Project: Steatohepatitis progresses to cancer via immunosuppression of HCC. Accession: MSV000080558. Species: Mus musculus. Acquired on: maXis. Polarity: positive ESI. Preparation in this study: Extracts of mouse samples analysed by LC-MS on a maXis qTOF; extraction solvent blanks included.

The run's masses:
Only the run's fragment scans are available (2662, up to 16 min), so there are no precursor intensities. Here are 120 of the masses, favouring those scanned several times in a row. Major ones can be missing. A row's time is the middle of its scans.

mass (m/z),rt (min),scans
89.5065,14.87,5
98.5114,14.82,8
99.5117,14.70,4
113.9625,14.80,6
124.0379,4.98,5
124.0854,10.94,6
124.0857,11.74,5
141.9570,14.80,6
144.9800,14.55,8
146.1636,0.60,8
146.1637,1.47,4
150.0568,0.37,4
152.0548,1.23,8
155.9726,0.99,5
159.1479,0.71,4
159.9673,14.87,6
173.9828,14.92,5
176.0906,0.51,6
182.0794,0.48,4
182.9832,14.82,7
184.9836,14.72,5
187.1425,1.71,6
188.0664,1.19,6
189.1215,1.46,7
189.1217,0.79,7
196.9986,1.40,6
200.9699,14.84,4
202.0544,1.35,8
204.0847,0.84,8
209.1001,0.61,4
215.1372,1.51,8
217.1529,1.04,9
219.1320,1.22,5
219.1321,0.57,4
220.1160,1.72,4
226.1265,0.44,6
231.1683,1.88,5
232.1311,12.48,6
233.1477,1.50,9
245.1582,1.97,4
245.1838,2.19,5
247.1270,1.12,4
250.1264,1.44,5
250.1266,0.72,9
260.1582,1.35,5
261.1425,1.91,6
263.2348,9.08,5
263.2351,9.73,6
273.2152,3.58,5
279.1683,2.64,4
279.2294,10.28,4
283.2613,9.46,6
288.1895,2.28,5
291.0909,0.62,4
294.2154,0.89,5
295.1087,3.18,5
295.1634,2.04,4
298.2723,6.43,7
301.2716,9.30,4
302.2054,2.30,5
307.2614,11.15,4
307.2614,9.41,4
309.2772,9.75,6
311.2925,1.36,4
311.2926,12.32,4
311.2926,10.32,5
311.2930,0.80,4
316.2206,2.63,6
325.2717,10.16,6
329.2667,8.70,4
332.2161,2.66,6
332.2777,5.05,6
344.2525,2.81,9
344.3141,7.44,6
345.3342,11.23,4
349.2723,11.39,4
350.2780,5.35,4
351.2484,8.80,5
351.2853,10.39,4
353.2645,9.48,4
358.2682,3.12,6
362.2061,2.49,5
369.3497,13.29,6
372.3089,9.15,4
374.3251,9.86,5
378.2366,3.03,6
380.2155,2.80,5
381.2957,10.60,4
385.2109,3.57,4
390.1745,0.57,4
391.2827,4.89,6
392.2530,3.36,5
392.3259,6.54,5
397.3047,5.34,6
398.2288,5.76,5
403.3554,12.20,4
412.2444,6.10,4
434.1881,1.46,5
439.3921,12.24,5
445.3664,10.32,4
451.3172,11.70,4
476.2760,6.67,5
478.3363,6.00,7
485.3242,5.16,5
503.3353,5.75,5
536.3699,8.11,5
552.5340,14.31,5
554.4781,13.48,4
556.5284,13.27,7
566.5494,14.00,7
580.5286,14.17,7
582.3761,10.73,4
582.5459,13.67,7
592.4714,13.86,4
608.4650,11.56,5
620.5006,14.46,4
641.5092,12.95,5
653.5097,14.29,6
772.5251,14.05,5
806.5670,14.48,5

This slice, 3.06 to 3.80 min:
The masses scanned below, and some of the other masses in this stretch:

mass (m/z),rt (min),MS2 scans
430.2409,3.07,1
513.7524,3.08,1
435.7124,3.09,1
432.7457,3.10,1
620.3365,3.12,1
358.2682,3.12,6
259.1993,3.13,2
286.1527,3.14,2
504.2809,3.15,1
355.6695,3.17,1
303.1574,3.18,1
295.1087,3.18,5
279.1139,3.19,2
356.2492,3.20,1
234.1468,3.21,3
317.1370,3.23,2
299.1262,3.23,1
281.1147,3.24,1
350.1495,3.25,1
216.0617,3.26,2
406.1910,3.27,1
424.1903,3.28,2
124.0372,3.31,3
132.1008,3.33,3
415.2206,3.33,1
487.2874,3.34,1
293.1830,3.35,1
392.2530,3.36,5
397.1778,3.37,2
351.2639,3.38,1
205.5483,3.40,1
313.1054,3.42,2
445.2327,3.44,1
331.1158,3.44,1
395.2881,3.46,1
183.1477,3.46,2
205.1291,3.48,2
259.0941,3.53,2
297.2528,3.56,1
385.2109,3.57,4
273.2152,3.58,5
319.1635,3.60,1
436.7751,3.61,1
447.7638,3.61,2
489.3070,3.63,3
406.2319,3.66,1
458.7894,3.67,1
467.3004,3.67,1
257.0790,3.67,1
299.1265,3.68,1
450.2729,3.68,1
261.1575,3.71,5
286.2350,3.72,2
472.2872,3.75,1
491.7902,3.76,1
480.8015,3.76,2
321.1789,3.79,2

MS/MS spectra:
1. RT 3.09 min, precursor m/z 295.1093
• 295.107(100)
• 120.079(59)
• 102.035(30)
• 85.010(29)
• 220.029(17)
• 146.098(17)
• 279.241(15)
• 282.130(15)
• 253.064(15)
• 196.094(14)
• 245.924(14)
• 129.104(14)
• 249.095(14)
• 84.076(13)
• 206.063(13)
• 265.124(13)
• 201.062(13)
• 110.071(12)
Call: Ion C14H19N2O3S+, likely [M+H]+ of C14H18N2O3S; structure open. This scan alone may not settle the call. (p = 0.84).
Structure candidates for C14H18N2O3S [M+H]+, most likely first: CC1NC(C(=O)NC(Cc2ccccc2)C(=O)O)CS1, p=0.18; not listed, p=0.82
Peaks: 85.010 = C4H5S+; 120.079 = C8H10N+; 196.094 = C10H14NO3+ (loss of C4H5NS); 201.062 = C11H9N2O2+; 206.063 = C11H12NOS+ (loss of C3H7NO2); 253.064 = C11H13N2O3S+ (loss of C3H6); 295.107 = C14H19N2O3S+ precursor

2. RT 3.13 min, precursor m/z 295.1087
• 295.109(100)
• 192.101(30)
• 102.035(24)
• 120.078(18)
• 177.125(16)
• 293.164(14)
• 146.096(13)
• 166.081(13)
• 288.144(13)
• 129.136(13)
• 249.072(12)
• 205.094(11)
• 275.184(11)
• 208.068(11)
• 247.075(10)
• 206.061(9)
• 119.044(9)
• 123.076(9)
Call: Best ion formula, uncertain: C14H19N2O3S+. This scan alone may not settle the call. (p = 0.73).
Peaks: 102.035 = C4H8NS+; 119.044 = C3H7N2O3+; 123.076 = C3H11N2O3+; 146.096 = C10H12N+; 177.125 = C12H17O+; 192.101 = C11H14NO2+; 205.094 = C11H13N2O2+ (loss of C3H6OS); 206.061 = C11H12NOS+ (loss of C3H7NO2); 295.109 = C14H19N2O3S+ precursor

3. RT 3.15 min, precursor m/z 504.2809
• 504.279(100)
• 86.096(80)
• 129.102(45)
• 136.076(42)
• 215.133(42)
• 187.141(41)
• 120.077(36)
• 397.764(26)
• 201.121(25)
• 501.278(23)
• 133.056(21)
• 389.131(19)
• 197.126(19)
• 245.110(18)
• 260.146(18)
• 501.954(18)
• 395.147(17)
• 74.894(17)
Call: Best ion formula, uncertain: C25H38N5O6+. The call may need more than this one scan. (p = 0.52).
Peaks: 86.096 = C5H12N+; 129.102 = C6H13N2O+; 136.076 = C8H10NO+; 197.126 = C10H17N2O2+; 201.121 = C9H17N2O3+; 245.110 = C10H17N2O5+; 504.279 = C25H38N5O6+ precursor

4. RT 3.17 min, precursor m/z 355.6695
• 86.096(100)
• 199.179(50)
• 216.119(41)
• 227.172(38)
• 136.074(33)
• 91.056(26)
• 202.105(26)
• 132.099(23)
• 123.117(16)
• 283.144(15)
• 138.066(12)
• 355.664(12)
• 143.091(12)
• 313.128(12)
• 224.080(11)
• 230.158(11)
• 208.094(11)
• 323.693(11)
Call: Small ions: 123.117 C9H15+, 86.096 C5H12N+.

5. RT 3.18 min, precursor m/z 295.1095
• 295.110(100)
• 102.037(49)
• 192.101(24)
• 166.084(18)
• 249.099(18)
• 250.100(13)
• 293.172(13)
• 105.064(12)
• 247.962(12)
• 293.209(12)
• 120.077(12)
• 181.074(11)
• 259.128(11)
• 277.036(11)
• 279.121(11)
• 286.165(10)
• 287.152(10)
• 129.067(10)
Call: Best ion formula, uncertain: C14H19N2O3S+. This scan alone may not settle the call.

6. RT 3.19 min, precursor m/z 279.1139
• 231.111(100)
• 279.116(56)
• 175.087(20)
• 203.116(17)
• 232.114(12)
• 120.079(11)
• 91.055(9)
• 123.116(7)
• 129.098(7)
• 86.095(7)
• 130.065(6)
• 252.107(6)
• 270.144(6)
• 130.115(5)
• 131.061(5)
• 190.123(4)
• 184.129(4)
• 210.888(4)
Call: Losses from the precursor: CH4S to 231.111. Small ions: 86.095 C5H12N+. Candidate ion formulas, none certain: C14H19N2O2S+, score 0.24.

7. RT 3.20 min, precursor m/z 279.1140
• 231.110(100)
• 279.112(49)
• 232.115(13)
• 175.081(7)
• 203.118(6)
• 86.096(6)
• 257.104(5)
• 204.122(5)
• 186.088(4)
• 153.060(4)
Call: Losses from the precursor: CH4S to 231.110. Candidate ion formulas, none certain: C14H19N2O2S+, score 0.61. The first would be C14H18N2O2S as [M+H]+. Assuming C14H19N2O2S+: fragments: 231.110 C13H15N2O2+, 186.088 C12H12NO+, 86.096 C5H12N+.

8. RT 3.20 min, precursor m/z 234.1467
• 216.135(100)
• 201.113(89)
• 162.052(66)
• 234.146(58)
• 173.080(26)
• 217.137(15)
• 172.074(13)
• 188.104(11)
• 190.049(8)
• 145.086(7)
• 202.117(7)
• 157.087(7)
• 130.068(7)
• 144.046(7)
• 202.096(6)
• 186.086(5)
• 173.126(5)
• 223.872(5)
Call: Composition C14H20NO2+; not identified further. (p = 1.00). Class: Indoles and derivatives.
Peaks: 162.052 = C9H8NO2+ (loss of C5H12); 172.074 = C11H10NO+; 188.104 = C12H14NO+ (loss of C2H6O); 216.135 = C14H18NO+ (loss of H2O); 234.146 = C14H20NO2+ precursor

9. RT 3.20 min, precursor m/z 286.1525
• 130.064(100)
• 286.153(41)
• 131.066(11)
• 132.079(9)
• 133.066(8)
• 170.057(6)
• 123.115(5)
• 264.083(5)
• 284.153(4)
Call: Ion C16H20N3O2+, likely [M+H]+ of C16H19N3O2; structure open. (p = 0.70).
Peaks: 123.115 = C9H15+; 130.064 = C9H8N+; 132.079 = C9H10N+; 170.057 = C11H8NO+; 286.153 = C16H20N3O2+ precursor

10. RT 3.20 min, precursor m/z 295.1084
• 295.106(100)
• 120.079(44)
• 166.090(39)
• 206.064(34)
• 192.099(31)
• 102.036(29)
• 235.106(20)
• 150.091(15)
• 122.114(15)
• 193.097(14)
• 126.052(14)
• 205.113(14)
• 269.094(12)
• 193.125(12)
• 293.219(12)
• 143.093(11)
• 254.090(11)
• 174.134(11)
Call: Best ion formula, uncertain: C14H19N2O3S+. This scan alone may not settle the call.

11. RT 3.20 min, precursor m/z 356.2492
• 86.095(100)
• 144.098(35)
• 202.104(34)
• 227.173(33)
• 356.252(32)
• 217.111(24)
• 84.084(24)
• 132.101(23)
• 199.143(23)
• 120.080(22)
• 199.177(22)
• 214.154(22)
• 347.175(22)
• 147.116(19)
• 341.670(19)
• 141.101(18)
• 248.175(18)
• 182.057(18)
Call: Small ions: 86.095 C5H12N+.

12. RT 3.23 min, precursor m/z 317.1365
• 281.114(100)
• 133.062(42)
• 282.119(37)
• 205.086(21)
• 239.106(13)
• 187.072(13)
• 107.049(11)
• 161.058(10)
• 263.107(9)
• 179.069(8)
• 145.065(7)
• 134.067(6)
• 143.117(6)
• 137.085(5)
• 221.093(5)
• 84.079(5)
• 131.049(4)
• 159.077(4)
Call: Ion C18H21O5+, likely [M+H]+ of C18H20O5; structure open. (p = 0.96).
Peaks: 107.049 = C7H7O+; 131.049 = C9H7O+; 133.062 = C9H9O+; 145.065 = C10H9O+; 161.058 = C10H9O2+; 179.069 = C10H11O3+; 187.072 = C12H11O2+; 205.086 = C12H13O3+; 221.093 = C16H13O+; 239.106 = C16H15O2+ (loss of C2H6O3); 263.107 = C18H15O2+ (loss of 3 H2O); 281.114 = C18H17O3+ (loss of 2 H2O)

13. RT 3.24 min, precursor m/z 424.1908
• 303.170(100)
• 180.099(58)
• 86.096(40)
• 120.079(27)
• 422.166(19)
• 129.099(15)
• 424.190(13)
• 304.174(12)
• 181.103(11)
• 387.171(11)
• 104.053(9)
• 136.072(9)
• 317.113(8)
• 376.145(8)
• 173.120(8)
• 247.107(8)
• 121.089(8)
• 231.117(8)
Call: Small ions: 86.096 C5H12N+.

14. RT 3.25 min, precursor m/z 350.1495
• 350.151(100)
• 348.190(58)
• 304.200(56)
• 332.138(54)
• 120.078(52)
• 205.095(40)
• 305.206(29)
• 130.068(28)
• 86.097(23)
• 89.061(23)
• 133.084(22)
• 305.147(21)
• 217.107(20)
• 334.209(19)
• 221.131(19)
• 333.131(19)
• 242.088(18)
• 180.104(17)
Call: Losses from the precursor: H2O to 332.138. Small ions: 86.097 C5H12N+.

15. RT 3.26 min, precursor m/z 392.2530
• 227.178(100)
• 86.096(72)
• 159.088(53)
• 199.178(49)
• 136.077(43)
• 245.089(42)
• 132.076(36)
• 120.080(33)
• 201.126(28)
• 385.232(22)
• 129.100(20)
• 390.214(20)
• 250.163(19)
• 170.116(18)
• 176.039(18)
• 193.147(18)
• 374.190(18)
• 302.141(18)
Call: Best ion formula, uncertain: C21H34N3O4+. (p = 0.59).
Structure candidates for C21H33N3O4 [M+H]+, most likely first: Leu-Leu-Phe, CC(C)CC(N)C(=O)NC(CC(C)C)C(=O)NC(Cc1ccccc1)C(=O)O, p=0.15; Leu-Ile-Phe, CCC(C)C(NC(=O)C(N)CC(C)C)C(=O)NC(Cc1ccccc1)C(=O)O, p=0.06; Leu-Phe-Leu, CC(C)CC(N)C(=O)NC(Cc1ccccc1)C(=O)NC(CC(C)C)C(=O)O, p=0.05; Ile-Phe-Leu, CCC(C)C(N)C(=O)NC(Cc1ccccc1)C(=O)NC(CC(C)C)C(=O)O, p=0.04; Ile-Ile-Phe, CCC(C)C(N)C(=O)NC(C(=O)NC(Cc1ccccc1)C(=O)O)C(C)CC, p=0.03; not listed, p=0.67
Peaks: 86.096 = C5H12N+; 120.080 = C8H10N+; 129.100 = C6H13N2O+; 132.076 = C4H10N3O2+; 170.116 = C9H16NO2+; 199.178 = C11H23N2O+; 201.126 = C14H17O+; 227.178 = C17H23+

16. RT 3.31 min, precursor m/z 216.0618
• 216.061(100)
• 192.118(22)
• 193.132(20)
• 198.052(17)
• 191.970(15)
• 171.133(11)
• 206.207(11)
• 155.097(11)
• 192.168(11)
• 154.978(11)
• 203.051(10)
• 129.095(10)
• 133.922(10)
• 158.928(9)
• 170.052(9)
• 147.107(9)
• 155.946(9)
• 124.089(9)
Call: Losses from the precursor: H2O to 198.052.

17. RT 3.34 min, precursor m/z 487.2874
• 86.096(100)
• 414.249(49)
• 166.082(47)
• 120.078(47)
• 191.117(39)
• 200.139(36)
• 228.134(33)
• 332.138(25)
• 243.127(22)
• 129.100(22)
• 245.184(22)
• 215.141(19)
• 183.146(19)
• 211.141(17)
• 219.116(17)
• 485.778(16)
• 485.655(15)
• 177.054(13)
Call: Small ions: 86.096 C5H12N+.

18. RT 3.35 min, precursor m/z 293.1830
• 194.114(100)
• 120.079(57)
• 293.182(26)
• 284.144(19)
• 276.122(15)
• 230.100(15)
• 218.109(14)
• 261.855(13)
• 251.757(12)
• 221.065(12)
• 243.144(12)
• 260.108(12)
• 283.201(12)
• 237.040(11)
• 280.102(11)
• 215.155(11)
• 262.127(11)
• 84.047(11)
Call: Best ion formula, uncertain: C16H25N2O3+. This scan alone may not settle the call. Some main peaks are unassigned, so the spectrum may be mixed.

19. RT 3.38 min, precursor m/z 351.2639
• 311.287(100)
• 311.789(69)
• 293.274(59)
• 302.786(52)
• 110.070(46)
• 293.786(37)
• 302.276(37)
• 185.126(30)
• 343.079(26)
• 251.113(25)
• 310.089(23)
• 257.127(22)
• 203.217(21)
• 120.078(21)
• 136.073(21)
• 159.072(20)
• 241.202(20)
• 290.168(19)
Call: No confident match or formula.

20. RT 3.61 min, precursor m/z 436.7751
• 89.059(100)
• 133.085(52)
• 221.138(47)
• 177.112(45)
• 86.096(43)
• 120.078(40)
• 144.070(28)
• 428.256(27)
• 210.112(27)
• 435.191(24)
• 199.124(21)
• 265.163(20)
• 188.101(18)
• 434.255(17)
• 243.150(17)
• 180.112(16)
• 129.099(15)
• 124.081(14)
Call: Small ions: 89.059 C4H9O2+, 86.096 C5H12N+.

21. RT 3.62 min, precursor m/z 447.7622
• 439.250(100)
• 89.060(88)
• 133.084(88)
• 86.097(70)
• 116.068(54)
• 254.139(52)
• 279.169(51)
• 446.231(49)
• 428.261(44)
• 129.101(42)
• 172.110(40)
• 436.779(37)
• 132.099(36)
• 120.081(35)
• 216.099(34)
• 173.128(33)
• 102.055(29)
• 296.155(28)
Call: Small ions: 116.068 C5H10NO2+, 102.055 C4H8NO2+, 89.060 C4H9O2+, 86.097 C5H12N+.

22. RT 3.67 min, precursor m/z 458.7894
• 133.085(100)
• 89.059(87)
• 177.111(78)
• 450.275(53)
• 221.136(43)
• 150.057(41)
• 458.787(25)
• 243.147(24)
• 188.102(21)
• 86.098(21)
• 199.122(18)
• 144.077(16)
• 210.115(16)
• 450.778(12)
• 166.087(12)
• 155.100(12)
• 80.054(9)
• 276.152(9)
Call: Small ions: 89.059 C4H9O2+.

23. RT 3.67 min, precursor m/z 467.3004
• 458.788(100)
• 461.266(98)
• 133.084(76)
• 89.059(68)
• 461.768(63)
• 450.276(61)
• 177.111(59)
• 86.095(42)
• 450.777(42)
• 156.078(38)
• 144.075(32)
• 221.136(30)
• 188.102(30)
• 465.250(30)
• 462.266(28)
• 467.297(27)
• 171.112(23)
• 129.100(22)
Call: Small ions: 89.059 C4H9O2+, 86.095 C5H12N+.

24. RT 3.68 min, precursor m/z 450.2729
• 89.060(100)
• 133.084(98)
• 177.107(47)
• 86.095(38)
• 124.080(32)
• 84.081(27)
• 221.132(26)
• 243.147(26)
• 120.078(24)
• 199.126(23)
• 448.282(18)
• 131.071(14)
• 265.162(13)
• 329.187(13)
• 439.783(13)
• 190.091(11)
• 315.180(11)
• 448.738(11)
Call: Small ions: 89.060 C4H9O2+, 86.095 C5H12N+, 84.081 C5H10N+.

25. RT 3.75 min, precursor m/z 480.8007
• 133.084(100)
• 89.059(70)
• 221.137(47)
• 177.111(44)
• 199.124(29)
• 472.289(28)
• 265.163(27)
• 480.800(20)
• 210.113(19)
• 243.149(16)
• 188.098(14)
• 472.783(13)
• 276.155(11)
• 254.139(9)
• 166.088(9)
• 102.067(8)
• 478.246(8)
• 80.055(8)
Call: Small ions: 89.059 C4H9O2+.

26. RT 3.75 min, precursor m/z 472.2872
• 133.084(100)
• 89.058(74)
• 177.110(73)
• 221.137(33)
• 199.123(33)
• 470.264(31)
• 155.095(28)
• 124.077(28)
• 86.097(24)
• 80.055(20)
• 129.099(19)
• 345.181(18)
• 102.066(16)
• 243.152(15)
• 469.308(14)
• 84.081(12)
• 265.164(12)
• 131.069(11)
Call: Small ions: 89.058 C4H9O2+, 86.097 C5H12N+, 84.081 C5H10N+.

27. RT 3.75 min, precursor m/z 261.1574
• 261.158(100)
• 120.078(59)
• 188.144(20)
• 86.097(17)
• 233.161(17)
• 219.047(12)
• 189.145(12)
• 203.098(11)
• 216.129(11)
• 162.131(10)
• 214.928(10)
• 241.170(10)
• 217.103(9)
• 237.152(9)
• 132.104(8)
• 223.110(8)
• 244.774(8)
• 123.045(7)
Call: Best ion formula, uncertain: C15H21N2O2+.

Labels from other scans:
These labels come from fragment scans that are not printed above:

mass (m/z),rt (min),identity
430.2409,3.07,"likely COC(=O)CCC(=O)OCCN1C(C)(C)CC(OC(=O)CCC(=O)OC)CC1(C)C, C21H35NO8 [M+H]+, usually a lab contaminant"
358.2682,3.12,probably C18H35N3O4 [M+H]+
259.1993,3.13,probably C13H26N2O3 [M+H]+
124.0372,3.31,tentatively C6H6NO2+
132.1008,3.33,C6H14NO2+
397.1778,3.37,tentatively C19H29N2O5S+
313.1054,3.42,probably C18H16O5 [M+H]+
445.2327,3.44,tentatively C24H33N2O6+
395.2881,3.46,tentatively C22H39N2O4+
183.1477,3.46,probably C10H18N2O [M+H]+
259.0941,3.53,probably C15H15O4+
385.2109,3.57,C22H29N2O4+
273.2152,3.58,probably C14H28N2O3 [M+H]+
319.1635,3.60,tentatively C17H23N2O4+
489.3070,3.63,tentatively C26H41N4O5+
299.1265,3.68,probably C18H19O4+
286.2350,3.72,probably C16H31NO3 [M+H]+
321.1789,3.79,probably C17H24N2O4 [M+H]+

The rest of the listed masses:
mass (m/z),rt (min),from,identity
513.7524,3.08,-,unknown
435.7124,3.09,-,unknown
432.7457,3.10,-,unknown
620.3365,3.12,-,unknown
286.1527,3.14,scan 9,probably C16H19N3O2 [M+H]+
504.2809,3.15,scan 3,tentatively C25H38N5O6+
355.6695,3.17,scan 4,unknown
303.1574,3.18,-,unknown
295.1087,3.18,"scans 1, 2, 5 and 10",probably C14H18N2O3S [M+H]+
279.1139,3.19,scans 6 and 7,unknown
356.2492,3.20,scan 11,unknown
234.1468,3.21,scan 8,C14H20NO2+
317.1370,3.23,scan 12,probably C18H20O5 [M+H]+
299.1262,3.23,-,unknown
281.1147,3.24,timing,probably [M+H-2H2O]+ of the molecule that gives 317.1370 (C18H20O5)
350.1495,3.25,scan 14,unknown
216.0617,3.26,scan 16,unknown
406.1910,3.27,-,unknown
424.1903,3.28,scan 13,unknown
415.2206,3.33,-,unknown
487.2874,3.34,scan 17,unknown
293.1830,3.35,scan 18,tentatively C16H25N2O3+ (the spectrum may be mixed)
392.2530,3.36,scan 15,tentatively C21H34N3O4+
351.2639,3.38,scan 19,unknown
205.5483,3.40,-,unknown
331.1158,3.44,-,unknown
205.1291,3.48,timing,probably [M+Na]+ of the molecule that gives 183.1477 (C10H18N2O)
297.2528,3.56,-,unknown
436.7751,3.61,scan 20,unknown
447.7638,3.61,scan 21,unknown
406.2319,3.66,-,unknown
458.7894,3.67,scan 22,unknown
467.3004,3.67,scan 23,unknown
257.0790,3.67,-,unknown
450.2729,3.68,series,"likely a PEG-type polymer or detergent, in a series 44.026 Da apart in neutral mass"
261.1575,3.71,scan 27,tentatively C15H21N2O2+
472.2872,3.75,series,"likely a PEG-type polymer or detergent, in a series 44.026 Da apart in neutral mass"
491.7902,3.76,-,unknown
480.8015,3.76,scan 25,unknown

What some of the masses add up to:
- At 3.23 min, 2 masses probably come from one molecule, C18H20O5: 317.1370 [M+H]+ and 281.1147 [M+H-2H2O]+.
- At 3.46 min, 2 masses probably come from one molecule, C10H18N2O: 183.1477 [M+H]+ and 205.1291 [M+Na]+.